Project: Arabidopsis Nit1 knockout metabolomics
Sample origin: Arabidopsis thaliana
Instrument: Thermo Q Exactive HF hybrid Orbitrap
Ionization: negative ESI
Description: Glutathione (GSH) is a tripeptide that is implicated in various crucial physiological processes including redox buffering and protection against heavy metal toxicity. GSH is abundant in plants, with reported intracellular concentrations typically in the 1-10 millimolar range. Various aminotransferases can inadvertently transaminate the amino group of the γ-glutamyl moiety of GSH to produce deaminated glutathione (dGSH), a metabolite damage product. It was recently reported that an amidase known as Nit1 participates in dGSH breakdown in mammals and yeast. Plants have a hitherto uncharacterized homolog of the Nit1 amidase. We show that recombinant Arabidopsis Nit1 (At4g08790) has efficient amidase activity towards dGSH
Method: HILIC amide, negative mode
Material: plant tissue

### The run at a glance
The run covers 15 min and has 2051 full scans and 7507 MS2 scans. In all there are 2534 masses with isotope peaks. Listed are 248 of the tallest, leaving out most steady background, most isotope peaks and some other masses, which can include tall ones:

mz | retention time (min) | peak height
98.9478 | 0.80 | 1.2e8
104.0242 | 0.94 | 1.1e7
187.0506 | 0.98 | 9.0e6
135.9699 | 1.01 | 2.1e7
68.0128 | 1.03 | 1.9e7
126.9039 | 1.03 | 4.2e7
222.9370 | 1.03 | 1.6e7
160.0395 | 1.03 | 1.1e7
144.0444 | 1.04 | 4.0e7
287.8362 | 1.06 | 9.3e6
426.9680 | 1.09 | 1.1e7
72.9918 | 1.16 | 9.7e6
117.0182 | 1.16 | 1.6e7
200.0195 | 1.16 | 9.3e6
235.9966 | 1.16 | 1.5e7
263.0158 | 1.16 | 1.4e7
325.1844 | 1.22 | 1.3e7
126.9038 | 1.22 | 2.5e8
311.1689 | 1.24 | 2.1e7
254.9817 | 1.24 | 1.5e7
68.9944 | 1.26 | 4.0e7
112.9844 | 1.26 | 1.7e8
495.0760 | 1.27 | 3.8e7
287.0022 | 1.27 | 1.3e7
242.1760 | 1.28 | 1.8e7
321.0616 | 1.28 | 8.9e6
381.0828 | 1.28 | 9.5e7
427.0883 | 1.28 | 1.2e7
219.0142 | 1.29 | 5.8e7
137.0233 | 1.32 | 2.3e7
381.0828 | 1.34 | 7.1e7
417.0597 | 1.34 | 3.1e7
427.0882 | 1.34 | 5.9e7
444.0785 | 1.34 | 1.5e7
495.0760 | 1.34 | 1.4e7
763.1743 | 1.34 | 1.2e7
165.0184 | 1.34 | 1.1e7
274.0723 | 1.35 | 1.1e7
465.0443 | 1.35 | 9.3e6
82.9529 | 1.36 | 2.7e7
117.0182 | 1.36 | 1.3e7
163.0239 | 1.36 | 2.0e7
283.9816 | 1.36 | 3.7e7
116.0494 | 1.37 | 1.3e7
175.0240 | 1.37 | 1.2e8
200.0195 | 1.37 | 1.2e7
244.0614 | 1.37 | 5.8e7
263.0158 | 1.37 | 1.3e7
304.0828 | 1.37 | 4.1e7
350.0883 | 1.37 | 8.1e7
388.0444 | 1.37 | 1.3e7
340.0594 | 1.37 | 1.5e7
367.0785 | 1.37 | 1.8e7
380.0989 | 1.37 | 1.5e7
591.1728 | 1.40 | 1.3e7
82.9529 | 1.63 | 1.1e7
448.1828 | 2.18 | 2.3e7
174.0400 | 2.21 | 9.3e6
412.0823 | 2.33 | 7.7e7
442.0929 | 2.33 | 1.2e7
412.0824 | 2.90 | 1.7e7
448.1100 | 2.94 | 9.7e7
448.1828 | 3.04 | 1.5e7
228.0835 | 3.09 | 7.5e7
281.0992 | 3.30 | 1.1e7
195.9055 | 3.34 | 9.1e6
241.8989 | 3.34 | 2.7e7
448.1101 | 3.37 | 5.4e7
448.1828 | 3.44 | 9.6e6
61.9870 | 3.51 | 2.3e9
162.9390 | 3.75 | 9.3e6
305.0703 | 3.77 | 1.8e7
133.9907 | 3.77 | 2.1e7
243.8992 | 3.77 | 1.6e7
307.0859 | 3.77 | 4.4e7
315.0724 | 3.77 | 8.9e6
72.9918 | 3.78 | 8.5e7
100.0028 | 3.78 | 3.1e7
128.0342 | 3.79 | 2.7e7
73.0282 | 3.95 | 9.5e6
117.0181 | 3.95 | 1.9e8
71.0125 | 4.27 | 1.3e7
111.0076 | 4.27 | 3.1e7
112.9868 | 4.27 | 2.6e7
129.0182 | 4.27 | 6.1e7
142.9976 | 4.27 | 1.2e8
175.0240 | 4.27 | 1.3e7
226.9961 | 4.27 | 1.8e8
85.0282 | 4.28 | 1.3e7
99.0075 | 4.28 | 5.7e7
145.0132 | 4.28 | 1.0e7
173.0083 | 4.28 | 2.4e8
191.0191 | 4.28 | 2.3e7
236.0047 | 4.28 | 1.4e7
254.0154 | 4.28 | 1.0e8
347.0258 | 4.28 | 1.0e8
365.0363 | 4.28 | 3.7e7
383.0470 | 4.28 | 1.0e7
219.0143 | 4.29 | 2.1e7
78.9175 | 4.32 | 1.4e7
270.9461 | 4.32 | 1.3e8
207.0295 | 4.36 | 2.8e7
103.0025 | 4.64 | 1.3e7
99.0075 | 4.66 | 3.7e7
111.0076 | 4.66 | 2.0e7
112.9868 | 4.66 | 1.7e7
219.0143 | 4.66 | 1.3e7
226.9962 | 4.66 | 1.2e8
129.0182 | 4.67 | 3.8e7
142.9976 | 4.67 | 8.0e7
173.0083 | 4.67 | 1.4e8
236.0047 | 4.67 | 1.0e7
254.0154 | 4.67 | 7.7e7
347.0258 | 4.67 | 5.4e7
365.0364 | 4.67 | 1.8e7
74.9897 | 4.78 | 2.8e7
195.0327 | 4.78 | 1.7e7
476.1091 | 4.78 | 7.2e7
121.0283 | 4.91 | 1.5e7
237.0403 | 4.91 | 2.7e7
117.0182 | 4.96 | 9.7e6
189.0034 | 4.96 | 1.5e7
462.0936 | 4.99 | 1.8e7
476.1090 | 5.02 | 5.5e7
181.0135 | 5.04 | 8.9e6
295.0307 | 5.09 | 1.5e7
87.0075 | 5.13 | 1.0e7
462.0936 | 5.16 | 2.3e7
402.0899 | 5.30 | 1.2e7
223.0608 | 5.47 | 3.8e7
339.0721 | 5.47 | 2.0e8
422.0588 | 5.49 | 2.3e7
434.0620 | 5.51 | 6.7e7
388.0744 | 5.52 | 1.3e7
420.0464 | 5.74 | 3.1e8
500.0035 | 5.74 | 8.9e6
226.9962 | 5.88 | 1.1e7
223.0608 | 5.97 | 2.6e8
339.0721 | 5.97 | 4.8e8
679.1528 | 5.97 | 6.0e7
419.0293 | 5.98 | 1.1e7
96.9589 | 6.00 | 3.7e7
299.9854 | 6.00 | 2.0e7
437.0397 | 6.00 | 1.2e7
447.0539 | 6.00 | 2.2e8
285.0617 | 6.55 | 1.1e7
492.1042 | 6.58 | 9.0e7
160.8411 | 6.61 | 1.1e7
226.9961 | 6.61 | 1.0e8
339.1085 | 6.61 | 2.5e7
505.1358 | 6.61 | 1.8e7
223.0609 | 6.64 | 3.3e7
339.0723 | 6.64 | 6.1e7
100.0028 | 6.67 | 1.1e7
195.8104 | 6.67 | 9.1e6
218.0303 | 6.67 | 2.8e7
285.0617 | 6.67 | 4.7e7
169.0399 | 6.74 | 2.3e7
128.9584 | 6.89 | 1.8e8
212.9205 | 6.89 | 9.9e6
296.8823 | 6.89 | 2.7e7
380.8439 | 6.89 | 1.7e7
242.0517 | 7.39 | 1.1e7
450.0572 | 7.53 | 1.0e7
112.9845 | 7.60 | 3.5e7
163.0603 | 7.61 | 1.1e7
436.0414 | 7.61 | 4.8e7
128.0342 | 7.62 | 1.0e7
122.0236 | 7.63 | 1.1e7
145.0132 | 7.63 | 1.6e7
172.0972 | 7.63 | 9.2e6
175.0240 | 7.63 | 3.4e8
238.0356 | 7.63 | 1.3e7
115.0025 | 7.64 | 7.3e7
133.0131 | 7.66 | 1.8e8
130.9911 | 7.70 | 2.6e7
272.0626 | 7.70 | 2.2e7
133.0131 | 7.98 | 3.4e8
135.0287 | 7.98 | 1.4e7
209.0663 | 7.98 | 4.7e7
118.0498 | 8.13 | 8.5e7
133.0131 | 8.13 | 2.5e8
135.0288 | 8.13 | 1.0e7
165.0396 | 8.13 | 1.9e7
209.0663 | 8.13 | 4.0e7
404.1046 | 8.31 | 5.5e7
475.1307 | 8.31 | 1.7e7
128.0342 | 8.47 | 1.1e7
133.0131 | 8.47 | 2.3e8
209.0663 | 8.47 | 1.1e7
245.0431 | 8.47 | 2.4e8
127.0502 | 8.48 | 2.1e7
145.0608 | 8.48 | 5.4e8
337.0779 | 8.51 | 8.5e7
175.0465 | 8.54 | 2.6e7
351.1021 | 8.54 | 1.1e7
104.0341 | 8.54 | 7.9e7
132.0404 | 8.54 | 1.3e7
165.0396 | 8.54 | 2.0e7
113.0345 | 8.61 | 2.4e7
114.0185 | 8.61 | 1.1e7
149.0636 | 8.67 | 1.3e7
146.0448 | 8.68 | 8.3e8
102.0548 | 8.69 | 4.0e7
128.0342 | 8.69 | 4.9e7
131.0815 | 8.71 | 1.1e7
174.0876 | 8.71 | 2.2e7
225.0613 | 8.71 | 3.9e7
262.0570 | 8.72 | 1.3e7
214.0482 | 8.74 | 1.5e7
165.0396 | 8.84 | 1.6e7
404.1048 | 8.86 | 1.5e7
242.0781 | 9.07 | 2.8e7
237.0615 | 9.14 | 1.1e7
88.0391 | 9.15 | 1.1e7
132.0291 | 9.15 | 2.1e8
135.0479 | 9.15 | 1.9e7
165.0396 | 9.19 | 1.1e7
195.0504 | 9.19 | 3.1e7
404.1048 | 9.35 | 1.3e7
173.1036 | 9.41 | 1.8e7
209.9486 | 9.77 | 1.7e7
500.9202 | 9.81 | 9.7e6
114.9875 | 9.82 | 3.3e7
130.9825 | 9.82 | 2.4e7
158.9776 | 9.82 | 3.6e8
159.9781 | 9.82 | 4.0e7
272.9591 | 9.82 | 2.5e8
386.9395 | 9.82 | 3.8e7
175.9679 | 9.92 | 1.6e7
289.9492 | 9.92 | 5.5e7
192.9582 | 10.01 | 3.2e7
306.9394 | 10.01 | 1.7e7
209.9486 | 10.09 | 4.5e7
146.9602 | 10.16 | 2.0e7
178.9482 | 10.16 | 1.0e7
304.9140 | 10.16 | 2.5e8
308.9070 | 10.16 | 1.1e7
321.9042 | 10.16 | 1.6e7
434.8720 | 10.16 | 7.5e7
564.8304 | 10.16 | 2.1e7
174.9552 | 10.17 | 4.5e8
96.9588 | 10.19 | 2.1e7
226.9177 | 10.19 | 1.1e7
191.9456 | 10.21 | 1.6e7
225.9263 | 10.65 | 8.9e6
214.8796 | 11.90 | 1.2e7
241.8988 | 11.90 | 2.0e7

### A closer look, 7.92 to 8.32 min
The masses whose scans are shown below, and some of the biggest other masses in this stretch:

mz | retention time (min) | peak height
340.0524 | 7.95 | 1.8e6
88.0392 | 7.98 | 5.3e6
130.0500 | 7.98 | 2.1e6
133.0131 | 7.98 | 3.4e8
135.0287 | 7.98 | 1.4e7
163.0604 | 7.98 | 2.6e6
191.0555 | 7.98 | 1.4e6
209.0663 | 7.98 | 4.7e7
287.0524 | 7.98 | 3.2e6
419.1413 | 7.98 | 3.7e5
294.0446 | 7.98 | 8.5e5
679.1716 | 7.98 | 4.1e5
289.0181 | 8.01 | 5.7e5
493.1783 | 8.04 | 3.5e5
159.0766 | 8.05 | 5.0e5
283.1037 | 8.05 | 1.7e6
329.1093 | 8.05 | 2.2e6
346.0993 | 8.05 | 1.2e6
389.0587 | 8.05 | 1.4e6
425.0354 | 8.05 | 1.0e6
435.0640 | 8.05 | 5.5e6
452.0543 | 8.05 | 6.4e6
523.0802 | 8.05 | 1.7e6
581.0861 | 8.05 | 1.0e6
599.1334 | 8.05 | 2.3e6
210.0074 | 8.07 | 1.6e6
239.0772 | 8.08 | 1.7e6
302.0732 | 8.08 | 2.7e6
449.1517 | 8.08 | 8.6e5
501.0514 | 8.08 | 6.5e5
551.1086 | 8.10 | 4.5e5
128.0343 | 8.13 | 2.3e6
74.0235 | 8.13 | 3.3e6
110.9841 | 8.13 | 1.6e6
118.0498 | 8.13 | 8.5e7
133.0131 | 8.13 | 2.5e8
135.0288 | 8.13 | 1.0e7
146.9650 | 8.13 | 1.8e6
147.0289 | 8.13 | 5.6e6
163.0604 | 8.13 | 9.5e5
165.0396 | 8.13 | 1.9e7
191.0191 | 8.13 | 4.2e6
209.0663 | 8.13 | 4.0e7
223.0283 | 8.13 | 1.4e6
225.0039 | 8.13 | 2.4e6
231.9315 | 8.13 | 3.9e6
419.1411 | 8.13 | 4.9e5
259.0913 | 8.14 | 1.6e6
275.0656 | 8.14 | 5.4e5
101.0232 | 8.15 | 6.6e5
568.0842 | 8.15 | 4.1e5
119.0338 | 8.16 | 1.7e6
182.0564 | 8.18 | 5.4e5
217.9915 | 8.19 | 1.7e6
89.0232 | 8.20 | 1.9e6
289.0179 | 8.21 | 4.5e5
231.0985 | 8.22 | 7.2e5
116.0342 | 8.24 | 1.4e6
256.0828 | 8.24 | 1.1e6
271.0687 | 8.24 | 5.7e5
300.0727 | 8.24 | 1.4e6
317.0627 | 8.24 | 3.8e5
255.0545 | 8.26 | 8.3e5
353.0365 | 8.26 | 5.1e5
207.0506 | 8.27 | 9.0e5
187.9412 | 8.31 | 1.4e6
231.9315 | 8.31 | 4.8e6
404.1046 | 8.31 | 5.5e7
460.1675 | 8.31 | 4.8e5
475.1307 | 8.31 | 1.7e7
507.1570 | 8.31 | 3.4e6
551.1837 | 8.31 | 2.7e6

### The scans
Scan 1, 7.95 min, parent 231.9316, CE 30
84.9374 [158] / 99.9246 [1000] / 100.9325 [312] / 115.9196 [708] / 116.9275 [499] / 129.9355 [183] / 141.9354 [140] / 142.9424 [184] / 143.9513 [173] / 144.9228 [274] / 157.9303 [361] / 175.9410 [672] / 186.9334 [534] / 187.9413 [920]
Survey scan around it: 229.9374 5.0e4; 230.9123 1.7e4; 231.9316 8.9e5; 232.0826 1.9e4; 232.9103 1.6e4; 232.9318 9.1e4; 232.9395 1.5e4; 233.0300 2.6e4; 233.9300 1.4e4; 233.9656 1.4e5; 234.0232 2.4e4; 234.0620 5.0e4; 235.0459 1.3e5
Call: Reads as inorganic or metal-containing ion. Estimated probability 0.80.

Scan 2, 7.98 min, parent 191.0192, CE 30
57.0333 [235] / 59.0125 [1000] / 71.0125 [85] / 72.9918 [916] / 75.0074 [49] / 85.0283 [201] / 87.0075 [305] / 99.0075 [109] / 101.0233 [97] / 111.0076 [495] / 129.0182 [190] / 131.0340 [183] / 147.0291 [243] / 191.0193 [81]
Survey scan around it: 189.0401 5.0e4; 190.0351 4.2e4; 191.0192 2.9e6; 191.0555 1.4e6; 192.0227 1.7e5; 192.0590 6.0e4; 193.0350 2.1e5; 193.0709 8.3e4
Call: Composition C6H7O7-; not identified further. Estimated probability 1.00.
Annotated peaks: m/z 57.0333 C3H5O- | m/z 59.0125 C2H3O2- | m/z 71.0125 C3H3O2- | m/z 72.9918 C2HO3- | m/z 75.0074 C2H3O3- | m/z 85.0283 C4H5O2- | m/z 87.0075 C3H3O3- | m/z 99.0075 C4H3O3- | m/z 101.0233 C4H5O3- | m/z 111.0076 C5H3O3- | m/z 129.0182 C5H5O4- | m/z 147.0291 C5H7O5- | m/z 191.0193 C6H7O7- precursor

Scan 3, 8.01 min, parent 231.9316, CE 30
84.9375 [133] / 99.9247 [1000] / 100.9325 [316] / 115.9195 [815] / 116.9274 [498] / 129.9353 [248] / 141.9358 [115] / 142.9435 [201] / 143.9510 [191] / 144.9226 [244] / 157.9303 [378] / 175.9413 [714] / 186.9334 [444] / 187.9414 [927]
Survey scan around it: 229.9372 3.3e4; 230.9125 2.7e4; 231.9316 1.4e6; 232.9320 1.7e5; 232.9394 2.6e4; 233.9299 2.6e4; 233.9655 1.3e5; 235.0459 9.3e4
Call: Reads as inorganic or metal-containing ion. Estimated probability 0.80.

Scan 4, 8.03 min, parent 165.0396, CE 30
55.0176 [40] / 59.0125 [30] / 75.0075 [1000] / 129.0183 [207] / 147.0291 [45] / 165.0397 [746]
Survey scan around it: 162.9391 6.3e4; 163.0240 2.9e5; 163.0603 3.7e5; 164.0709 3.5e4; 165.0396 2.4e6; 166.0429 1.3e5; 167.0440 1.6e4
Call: [M-H]- of C5H10O6, probably Xylonic acid, O=C(O)C(O)C(O)C(O)CO. Estimated probability 0.78. Likely class: Organooxygen compounds.
Structure candidates for C5H10O6 [M-H]-, most likely first: Xylonic acid, O=C(O)C(O)C(O)C(O)CO: 78% | none of these: 22%
Annotated peaks: m/z 55.0176 C3H3O- | m/z 75.0075 C2H3O3- | m/z 129.0183 C5H5O4- | m/z 147.0291 C5H7O5- | m/z 165.0397 C5H9O6- precursor

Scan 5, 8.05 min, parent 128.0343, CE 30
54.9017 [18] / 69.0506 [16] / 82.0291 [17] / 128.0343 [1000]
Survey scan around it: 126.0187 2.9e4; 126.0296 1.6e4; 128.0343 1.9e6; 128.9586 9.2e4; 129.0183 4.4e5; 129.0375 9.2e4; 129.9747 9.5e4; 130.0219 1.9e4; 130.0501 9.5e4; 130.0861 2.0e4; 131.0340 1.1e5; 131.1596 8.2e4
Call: Composition C5H6NO3-; not identified further. A better scan would help confirm this.

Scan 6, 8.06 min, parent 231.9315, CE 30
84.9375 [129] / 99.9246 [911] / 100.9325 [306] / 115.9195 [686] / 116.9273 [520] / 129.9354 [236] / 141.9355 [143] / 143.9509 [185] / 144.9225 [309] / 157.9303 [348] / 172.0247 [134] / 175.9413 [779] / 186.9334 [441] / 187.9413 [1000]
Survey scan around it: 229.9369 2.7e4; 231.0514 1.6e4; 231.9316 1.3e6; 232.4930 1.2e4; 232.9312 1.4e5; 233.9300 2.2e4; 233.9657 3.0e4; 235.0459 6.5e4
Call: Reads as inorganic or metal-containing ion. Estimated probability 0.80.

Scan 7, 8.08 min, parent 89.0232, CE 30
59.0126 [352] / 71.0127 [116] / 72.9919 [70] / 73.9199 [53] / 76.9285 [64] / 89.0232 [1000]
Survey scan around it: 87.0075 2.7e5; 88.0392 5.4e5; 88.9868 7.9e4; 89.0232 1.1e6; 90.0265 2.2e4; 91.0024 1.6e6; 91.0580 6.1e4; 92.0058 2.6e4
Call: Mass differences fit H2O to 71.0127, CH2O to 59.0126. Small ions: 72.9919 C2HO3-, 71.0127 C3H3O2-, 59.0126 C2H3O2-. No formula scored well. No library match.

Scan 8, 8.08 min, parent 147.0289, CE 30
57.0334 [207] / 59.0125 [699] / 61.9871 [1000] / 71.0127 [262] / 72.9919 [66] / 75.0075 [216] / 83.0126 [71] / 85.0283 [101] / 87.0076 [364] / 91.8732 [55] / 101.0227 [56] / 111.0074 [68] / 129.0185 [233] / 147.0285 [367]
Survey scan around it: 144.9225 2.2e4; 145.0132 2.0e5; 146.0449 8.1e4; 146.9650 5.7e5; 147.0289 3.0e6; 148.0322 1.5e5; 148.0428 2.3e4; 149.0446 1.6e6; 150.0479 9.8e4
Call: Composition C5H7O5-; not identified further. Estimated probability 1.00.
Annotated peaks: m/z 57.0334 C3H5O- | m/z 59.0125 C2H3O2- | m/z 71.0127 C3H3O2- | m/z 72.9919 C2HO3- | m/z 75.0075 C2H3O3- | m/z 83.0126 C4H3O2- | m/z 85.0283 C4H5O2- | m/z 87.0076 C3H3O3- | m/z 101.0227 C4H5O3- | m/z 111.0074 C5H3O3- | m/z 129.0185 C5H5O4- | m/z 147.0285 C5H7O5- precursor

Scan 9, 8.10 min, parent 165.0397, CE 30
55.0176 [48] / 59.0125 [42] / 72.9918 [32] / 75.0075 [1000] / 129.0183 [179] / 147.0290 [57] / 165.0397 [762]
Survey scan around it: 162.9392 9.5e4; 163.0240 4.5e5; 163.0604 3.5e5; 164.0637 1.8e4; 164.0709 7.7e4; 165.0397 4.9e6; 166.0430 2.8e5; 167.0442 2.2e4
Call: [M-H]- of C5H10O6, probably Xylonic acid, O=C(O)C(O)C(O)C(O)CO. Estimated probability 0.78. Likely class: Organooxygen compounds.
Structure candidates for C5H10O6 [M-H]-, most likely first: Xylonic acid, O=C(O)C(O)C(O)C(O)CO: 78% | none of these: 22%
Annotated peaks: m/z 55.0176 C3H3O- | m/z 59.0125 C2H3O2- acetate or sugar cross-ring ion | m/z 75.0075 C2H3O3- | m/z 129.0183 C5H5O4- | m/z 147.0290 C5H7O5- | m/z 165.0397 C5H9O6- precursor

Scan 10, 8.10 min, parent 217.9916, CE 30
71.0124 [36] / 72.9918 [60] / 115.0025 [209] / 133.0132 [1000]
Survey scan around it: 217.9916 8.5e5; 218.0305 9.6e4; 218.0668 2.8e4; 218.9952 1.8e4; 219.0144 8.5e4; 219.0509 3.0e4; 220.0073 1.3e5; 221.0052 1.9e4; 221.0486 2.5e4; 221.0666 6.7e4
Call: Small ions: 115.0025 C4H3O4-, 72.9918 C2HO3-. No formula scored well. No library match.

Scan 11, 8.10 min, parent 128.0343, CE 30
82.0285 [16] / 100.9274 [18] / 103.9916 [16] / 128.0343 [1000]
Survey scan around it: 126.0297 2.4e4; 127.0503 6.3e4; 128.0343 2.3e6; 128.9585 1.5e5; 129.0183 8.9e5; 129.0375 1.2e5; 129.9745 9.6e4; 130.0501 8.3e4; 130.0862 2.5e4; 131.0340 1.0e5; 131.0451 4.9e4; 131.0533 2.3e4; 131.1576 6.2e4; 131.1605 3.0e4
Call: Composition C5H6NO3-; not identified further. A better scan would help confirm this.

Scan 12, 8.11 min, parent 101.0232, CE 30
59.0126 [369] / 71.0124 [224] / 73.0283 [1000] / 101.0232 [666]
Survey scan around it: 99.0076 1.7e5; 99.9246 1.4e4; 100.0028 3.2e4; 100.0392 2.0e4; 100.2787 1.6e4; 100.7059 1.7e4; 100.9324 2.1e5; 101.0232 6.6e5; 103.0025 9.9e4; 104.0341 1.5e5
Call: Composition C4H5O3-; not identified further. Estimated probability 0.91.
Annotated peaks: m/z 59.0126 C2H3O2- | m/z 71.0124 C3H3O2- | m/z 73.0283 C3H5O2- | m/z 101.0232 C4H5O3- precursor

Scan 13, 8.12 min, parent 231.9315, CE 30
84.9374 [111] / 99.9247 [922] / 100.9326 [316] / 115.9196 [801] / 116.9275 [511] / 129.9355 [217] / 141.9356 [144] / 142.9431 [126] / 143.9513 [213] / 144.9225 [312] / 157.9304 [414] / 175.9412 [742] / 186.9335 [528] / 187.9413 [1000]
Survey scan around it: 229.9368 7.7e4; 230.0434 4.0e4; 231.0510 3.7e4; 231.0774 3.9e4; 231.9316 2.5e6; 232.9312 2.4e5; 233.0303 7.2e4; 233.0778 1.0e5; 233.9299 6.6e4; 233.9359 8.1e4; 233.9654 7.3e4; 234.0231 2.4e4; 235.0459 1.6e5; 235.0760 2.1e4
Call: Reads as inorganic or metal-containing ion. Estimated probability 0.80.

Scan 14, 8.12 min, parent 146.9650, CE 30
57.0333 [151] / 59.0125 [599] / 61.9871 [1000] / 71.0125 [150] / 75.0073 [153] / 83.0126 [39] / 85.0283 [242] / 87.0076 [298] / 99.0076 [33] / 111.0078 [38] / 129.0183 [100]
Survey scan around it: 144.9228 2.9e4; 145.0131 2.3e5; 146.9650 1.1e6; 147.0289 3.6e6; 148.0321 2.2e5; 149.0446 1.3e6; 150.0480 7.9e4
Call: No formula scored well. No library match. The spectrum may be mixed.

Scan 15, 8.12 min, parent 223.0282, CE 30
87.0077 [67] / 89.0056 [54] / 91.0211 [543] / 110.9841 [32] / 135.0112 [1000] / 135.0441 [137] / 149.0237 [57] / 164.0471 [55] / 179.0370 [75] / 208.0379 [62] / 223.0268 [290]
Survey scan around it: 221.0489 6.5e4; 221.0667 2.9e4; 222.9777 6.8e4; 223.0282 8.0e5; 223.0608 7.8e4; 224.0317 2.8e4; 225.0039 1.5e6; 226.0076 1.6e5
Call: C7H11O6S-; most likely C7H12O6S as [M-H]-. No structure assigned. Estimated probability 0.91.
Structure candidates for C7H12O6S [M-H]-, most likely first: O=C(O)C(O)CCSCC(O)C(=O)O (in silico): 14% | none of these: 86%
Annotated peaks: m/z 87.0077 C3H3O3- | m/z 89.0056 C3H5OS- | m/z 91.0211 C3H7OS- | m/z 135.0112 C4H7O3S- | m/z 179.0370 C6H11O4S- | m/z 223.0268 C7H11O6S- precursor

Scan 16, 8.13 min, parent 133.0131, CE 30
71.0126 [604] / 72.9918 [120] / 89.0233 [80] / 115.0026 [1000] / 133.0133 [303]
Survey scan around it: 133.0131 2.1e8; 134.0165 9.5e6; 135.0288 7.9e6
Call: Composition C4H5O5-; not identified further. Estimated probability 0.92.
Annotated peaks: m/z 71.0126 C3H3O2- | m/z 72.9918 C2HO3- | m/z 89.0233 C3H5O3- | m/z 115.0026 C4H3O4- | m/z 133.0133 C4H5O5- precursor

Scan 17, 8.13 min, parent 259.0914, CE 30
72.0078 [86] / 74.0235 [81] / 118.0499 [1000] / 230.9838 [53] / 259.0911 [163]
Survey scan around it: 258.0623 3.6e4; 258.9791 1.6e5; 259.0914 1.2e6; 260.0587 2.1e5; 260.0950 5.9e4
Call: Small ions: 118.0499 C4H8NO3-, 74.0235 C2H4NO2-, 72.0078 C2H2NO2-. No formula scored well. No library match.

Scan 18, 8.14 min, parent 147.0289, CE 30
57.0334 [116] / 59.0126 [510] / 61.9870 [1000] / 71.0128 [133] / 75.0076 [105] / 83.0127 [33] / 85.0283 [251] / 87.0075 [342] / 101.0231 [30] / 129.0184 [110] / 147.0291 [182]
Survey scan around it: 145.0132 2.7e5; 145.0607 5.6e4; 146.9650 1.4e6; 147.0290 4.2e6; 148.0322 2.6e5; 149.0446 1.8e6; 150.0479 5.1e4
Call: Composition C5H7O5-; not identified further. Estimated probability 0.92.
Annotated peaks: m/z 57.0334 C3H5O- | m/z 59.0126 C2H3O2- | m/z 71.0128 C3H3O2- | m/z 75.0076 C2H3O3- | m/z 85.0283 C4H5O2- | m/z 87.0075 C3H3O3- | m/z 129.0184 C5H5O4- | m/z 147.0291 C5H7O5- precursor

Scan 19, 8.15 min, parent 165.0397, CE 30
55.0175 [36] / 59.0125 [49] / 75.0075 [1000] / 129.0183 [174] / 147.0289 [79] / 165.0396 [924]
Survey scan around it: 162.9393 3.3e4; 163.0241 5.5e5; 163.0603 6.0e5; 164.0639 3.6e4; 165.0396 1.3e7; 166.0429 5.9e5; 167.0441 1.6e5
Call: [M-H]- of C5H10O6, probably Xylonic acid, O=C(O)C(O)C(O)C(O)CO. Estimated probability 0.79. Likely class: Organooxygen compounds.
Structure candidates for C5H10O6 [M-H]-, most likely first: Xylonic acid, O=C(O)C(O)C(O)C(O)CO: 79% | none of these: 21%
Annotated peaks: m/z 59.0125 C2H3O2- acetate or sugar cross-ring ion | m/z 75.0075 C2H3O3- | m/z 129.0183 C5H5O4- | m/z 147.0289 C5H7O5- | m/z 165.0396 C5H9O6- precursor

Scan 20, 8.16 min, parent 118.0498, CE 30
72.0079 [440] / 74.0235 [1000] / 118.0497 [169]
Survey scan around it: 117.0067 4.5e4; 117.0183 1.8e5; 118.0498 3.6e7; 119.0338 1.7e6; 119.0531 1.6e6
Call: [M-H]- of C4H9NO3: threonine, CC(O)C(N)C(=O)O. Estimated probability 0.93. Likely class: Carboxylic acids and derivatives.
Structure candidates for C4H9NO3 [M-H]-, most likely first: threonine, CC(O)C(N)C(=O)O: 93% | none of these: 7%
Annotated peaks: m/z 72.0079 C2H2NO2- | m/z 74.0235 C2H4NO2- glycinate | m/z 118.0497 C4H8NO3- precursor

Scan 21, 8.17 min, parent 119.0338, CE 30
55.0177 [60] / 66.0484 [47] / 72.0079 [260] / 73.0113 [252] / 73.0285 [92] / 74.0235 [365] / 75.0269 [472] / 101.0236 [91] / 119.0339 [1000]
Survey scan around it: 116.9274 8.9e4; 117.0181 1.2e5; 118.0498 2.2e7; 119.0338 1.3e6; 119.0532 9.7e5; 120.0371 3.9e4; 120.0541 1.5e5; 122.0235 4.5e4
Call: Best ion formula, uncertain: C4H7O4-. Much of the strong signal is not assigned to this ion.

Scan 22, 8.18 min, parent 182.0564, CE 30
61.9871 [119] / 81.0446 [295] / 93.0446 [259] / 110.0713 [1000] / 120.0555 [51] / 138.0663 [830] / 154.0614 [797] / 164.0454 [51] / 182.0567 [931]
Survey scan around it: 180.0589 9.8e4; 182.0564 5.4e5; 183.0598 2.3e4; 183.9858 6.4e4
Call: Composition C7H8N3O3-; not identified further. Estimated probability 1.00. Likely class: Carboxylic acids and derivatives.
Annotated peaks: m/z 81.0446 C4H5N2- | m/z 93.0446 C5H5N2- | m/z 110.0713 C5H8N3- | m/z 120.0555 C6H6N3- | m/z 138.0663 C6H8N3O- | m/z 154.0614 C6H8N3O2- | m/z 164.0454 C7H6N3O2- | m/z 182.0567 C7H8N3O3- precursor

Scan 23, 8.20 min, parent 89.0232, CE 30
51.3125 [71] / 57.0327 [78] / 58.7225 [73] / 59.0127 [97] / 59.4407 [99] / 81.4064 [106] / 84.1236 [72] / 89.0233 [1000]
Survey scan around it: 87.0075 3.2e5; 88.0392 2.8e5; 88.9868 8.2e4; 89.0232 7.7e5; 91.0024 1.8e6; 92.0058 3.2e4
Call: C3H5O3-; most likely C3H6O3 as [M-H]-. No structure assigned.

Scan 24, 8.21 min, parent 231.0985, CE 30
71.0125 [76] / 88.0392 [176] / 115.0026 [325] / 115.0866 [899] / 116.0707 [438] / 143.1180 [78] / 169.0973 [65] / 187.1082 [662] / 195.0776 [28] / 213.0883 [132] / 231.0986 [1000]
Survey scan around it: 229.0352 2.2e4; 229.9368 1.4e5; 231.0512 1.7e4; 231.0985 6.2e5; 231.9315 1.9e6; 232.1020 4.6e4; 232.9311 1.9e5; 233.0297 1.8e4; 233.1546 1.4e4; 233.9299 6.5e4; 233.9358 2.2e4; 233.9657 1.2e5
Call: Composition C9H15N2O5-; not identified further. Estimated probability 1.00.
Annotated peaks: m/z 71.0125 C3H3O2- | m/z 88.0392 C3H6NO2- | m/z 115.0026 C4H3O4- | m/z 115.0866 C5H11N2O- | m/z 116.0707 C5H10NO2- | m/z 143.1180 C7H15N2O- | m/z 169.0973 C8H13N2O2- | m/z 187.1082 C8H15N2O3- | m/z 231.0986 C9H15N2O5- precursor

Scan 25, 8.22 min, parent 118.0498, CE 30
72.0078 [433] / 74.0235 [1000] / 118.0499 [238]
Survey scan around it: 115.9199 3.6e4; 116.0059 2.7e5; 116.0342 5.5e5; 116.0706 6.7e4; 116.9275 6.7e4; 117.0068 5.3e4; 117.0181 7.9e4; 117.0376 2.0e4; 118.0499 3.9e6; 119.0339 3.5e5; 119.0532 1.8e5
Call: C4H8NO3-; most likely C4H9NO3 as [M-H]-. No structure assigned. Estimated probability 0.91.
Structure candidates for C4H9NO3 [M-H]-, most likely first: threonine, CC(O)C(N)C(=O)O: 25% | 2,3-dihydroxybutanamide, CC(O)C(O)C(N)=O: 16% | O-methylserine, COCC(N)C(=O)O: 9% | none of these: 50%
Annotated peaks: m/z 72.0078 C2H2NO2- | m/z 74.0235 C2H4NO2- | m/z 118.0499 C4H8NO3- precursor

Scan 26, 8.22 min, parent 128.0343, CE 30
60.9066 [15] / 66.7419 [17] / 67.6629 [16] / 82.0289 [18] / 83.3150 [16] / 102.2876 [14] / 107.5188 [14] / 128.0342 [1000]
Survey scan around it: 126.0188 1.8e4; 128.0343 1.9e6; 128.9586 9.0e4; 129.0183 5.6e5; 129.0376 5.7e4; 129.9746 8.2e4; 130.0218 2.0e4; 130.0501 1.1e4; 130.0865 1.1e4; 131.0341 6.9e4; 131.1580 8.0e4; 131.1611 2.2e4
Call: Composition C5H6NO3-; not identified further.

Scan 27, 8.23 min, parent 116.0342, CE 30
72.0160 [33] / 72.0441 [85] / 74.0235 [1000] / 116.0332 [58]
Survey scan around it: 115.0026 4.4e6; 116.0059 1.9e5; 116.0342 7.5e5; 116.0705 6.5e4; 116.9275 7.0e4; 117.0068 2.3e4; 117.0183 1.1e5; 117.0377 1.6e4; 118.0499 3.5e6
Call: Mass differences fit C2H2O to 74.0235. Small ions: 74.0235 C2H4NO2-, 72.0441 C3H6NO-. Often a marker: 74.0235 (glycinate); isomers are possible. No formula scored well. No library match.

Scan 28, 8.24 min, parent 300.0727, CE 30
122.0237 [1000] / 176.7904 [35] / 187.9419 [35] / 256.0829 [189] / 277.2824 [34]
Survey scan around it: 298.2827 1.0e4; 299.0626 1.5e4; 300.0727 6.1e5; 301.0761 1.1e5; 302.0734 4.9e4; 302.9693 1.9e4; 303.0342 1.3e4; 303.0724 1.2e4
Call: Best ion formula, uncertain: C12H14NO8-. Estimated probability 0.69.
Annotated peaks: m/z 122.0237 C6H4NO2-

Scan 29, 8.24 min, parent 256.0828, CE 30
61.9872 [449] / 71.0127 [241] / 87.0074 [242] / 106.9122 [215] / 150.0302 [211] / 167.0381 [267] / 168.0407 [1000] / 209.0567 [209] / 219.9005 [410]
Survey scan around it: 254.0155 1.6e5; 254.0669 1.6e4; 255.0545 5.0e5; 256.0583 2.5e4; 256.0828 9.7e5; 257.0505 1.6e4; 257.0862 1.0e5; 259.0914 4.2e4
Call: Best ion formula, uncertain: C11H14NO6-. A better scan would help confirm this. Estimated probability 0.88.
Annotated peaks: m/z 71.0127 C3H3O2- | m/z 87.0074 C3H3O3- | m/z 150.0302 C8H6O3-• | m/z 168.0407 C8H8O4-•

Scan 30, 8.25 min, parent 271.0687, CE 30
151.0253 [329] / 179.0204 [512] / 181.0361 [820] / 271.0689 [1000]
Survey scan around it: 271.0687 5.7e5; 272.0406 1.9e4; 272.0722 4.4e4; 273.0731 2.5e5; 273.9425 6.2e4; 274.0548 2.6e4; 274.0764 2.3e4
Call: Ranked ion formulas (unconfirmed): C9H11N4O6-, score 0.72. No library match.

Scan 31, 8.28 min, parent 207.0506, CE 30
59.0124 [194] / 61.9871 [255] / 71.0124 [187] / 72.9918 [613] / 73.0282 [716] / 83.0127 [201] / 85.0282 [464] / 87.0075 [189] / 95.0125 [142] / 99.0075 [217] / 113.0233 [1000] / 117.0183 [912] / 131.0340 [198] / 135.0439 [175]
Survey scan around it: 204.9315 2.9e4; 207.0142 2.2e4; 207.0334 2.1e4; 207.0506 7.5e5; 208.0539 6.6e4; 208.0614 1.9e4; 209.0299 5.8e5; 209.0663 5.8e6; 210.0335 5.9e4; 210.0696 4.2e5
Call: Composition C7H11O7-; not identified further. Estimated probability 1.00.
Annotated peaks: m/z 59.0124 C2H3O2- | m/z 71.0124 C3H3O2- | m/z 72.9918 C2HO3- | m/z 73.0282 C3H5O2- | m/z 83.0127 C4H3O2- | m/z 85.0282 C4H5O2- | m/z 87.0075 C3H3O3- | m/z 95.0125 C5H3O2- | m/z 99.0075 C4H3O3- | m/z 113.0233 C5H5O3- | m/z 117.0183 C4H5O4- | m/z 131.0340 C5H7O4-

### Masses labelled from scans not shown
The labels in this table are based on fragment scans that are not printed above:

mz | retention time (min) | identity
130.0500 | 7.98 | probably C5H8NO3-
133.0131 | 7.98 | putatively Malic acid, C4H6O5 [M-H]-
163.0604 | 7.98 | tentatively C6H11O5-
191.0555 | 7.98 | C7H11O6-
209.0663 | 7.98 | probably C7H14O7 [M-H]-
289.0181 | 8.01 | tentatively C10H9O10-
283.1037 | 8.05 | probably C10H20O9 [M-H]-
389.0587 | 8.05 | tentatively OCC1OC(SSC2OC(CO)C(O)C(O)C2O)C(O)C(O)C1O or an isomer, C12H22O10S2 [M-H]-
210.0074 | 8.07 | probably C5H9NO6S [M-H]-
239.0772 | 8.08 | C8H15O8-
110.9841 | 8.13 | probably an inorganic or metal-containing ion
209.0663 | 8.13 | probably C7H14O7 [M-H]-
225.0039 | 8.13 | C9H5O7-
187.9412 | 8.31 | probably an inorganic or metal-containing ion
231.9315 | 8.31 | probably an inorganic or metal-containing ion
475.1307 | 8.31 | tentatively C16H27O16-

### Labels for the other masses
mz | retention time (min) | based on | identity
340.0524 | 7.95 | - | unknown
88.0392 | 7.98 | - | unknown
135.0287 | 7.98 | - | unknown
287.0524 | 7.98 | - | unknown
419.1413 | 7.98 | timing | probably [2M-H]- of the molecule that gives 209.0663 (C7H14O7)
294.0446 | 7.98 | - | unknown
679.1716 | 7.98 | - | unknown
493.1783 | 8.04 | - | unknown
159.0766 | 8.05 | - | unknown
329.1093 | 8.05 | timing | probably [M+HCOO]- of the molecule that gives 283.1037 (C10H20O9)
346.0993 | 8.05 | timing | probably [M+NO3]- of the molecule that gives 283.1037 (C10H20O9)
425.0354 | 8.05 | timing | probably [M+Cl]- of the molecule that gives 389.0587 (tentatively OCC1OC(SSC2OC(CO)C(O)C(O)C2O)C(O)C(O)C1O or an isomer)
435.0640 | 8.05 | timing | probably [M+HCOO]- of the molecule that gives 389.0587 (tentatively OCC1OC(SSC2OC(CO)C(O)C(O)C2O)C(O)C(O)C1O or an isomer)
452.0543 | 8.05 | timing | probably [M+NO3]- of the molecule that gives 389.0587 (tentatively OCC1OC(SSC2OC(CO)C(O)C(O)C2O)C(O)C(O)C1O or an isomer)
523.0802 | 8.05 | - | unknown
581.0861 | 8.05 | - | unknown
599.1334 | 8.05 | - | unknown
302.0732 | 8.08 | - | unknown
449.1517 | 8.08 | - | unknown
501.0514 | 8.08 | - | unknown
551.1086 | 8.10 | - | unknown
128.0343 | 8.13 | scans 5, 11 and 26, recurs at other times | probably C5H6NO3- (perhaps background, or a peak's tail)
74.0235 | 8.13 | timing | probably an in-source fragment of the molecule that gives 118.0498 (threonine)
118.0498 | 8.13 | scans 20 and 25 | threonine, C4H9NO3 [M-H]-
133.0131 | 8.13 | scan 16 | C4H5O5-
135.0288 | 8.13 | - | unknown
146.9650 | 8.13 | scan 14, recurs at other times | unknown (perhaps background, or a peak's tail)
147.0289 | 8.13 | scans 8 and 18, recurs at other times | C5H7O5- (perhaps background, or a peak's tail)
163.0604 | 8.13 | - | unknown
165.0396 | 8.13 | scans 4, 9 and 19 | likely Xylonic acid, C5H10O6 [M-H]-
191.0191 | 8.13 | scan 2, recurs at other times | C6H7O7- (perhaps background, or a peak's tail)
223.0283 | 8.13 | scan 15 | probably C7H12O6S [M-H]-
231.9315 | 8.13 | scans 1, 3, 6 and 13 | probably an inorganic or metal-containing ion
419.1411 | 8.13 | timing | probably [2M-H]- of the molecule that gives 209.0663 (C7H14O7)
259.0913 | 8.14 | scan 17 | unknown
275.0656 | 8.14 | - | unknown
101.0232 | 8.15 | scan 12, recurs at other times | C4H5O3- (perhaps background, or a peak's tail)
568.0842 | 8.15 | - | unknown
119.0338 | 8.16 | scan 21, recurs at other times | tentatively C4H7O4- (the spectrum may be mixed) (perhaps background, or a peak's tail)
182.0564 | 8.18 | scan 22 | C7H8N3O3-
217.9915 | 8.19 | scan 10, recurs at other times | unknown (perhaps background, or a peak's tail)
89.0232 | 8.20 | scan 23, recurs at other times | probably C3H6O3 [M-H]- (perhaps background, or a peak's tail)
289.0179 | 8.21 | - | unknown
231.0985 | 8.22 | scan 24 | C9H15N2O5-
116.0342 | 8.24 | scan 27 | unknown
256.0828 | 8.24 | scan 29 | tentatively C11H14NO6-
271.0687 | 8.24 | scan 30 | unknown
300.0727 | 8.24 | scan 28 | tentatively C12H14NO8-
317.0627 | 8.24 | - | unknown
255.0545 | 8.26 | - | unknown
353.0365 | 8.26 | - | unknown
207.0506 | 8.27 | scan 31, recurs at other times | C7H11O7- (perhaps background, or a peak's tail)
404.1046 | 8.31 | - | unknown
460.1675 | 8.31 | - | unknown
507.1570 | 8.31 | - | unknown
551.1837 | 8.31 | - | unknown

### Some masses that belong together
- At 7.98 min, 2 masses probably come from one molecule, C7H14O7: 209.0663 [M-H]- and 419.1413 [2M-H]-.
- At 8.05 min, 4 masses probably come from one molecule, tentatively OCC1OC(SSC2OC(CO)C(O)C(O)C2O)C(O)C(O)C1O or an isomer (C12H22O10S2): 389.0587 [M-H]-, 435.0640 [M+HCOO]-, 425.0354 [M+Cl]- and 452.0543 [M+NO3]-.
- At 8.05 min, 3 masses probably come from one molecule, C10H20O9: 283.1037 [M-H]-, 329.1093 [M+HCOO]- and 346.0993 [M+NO3]-.
- At 8.13 min, 2 masses probably come from one molecule, threonine (C4H9NO3): 118.0498 [M-H]- and 74.0235 fragment.
- At 8.13 min, 2 masses probably come from one molecule, C7H14O7: 209.0663 [M-H]- and 419.1411 [2M-H]-.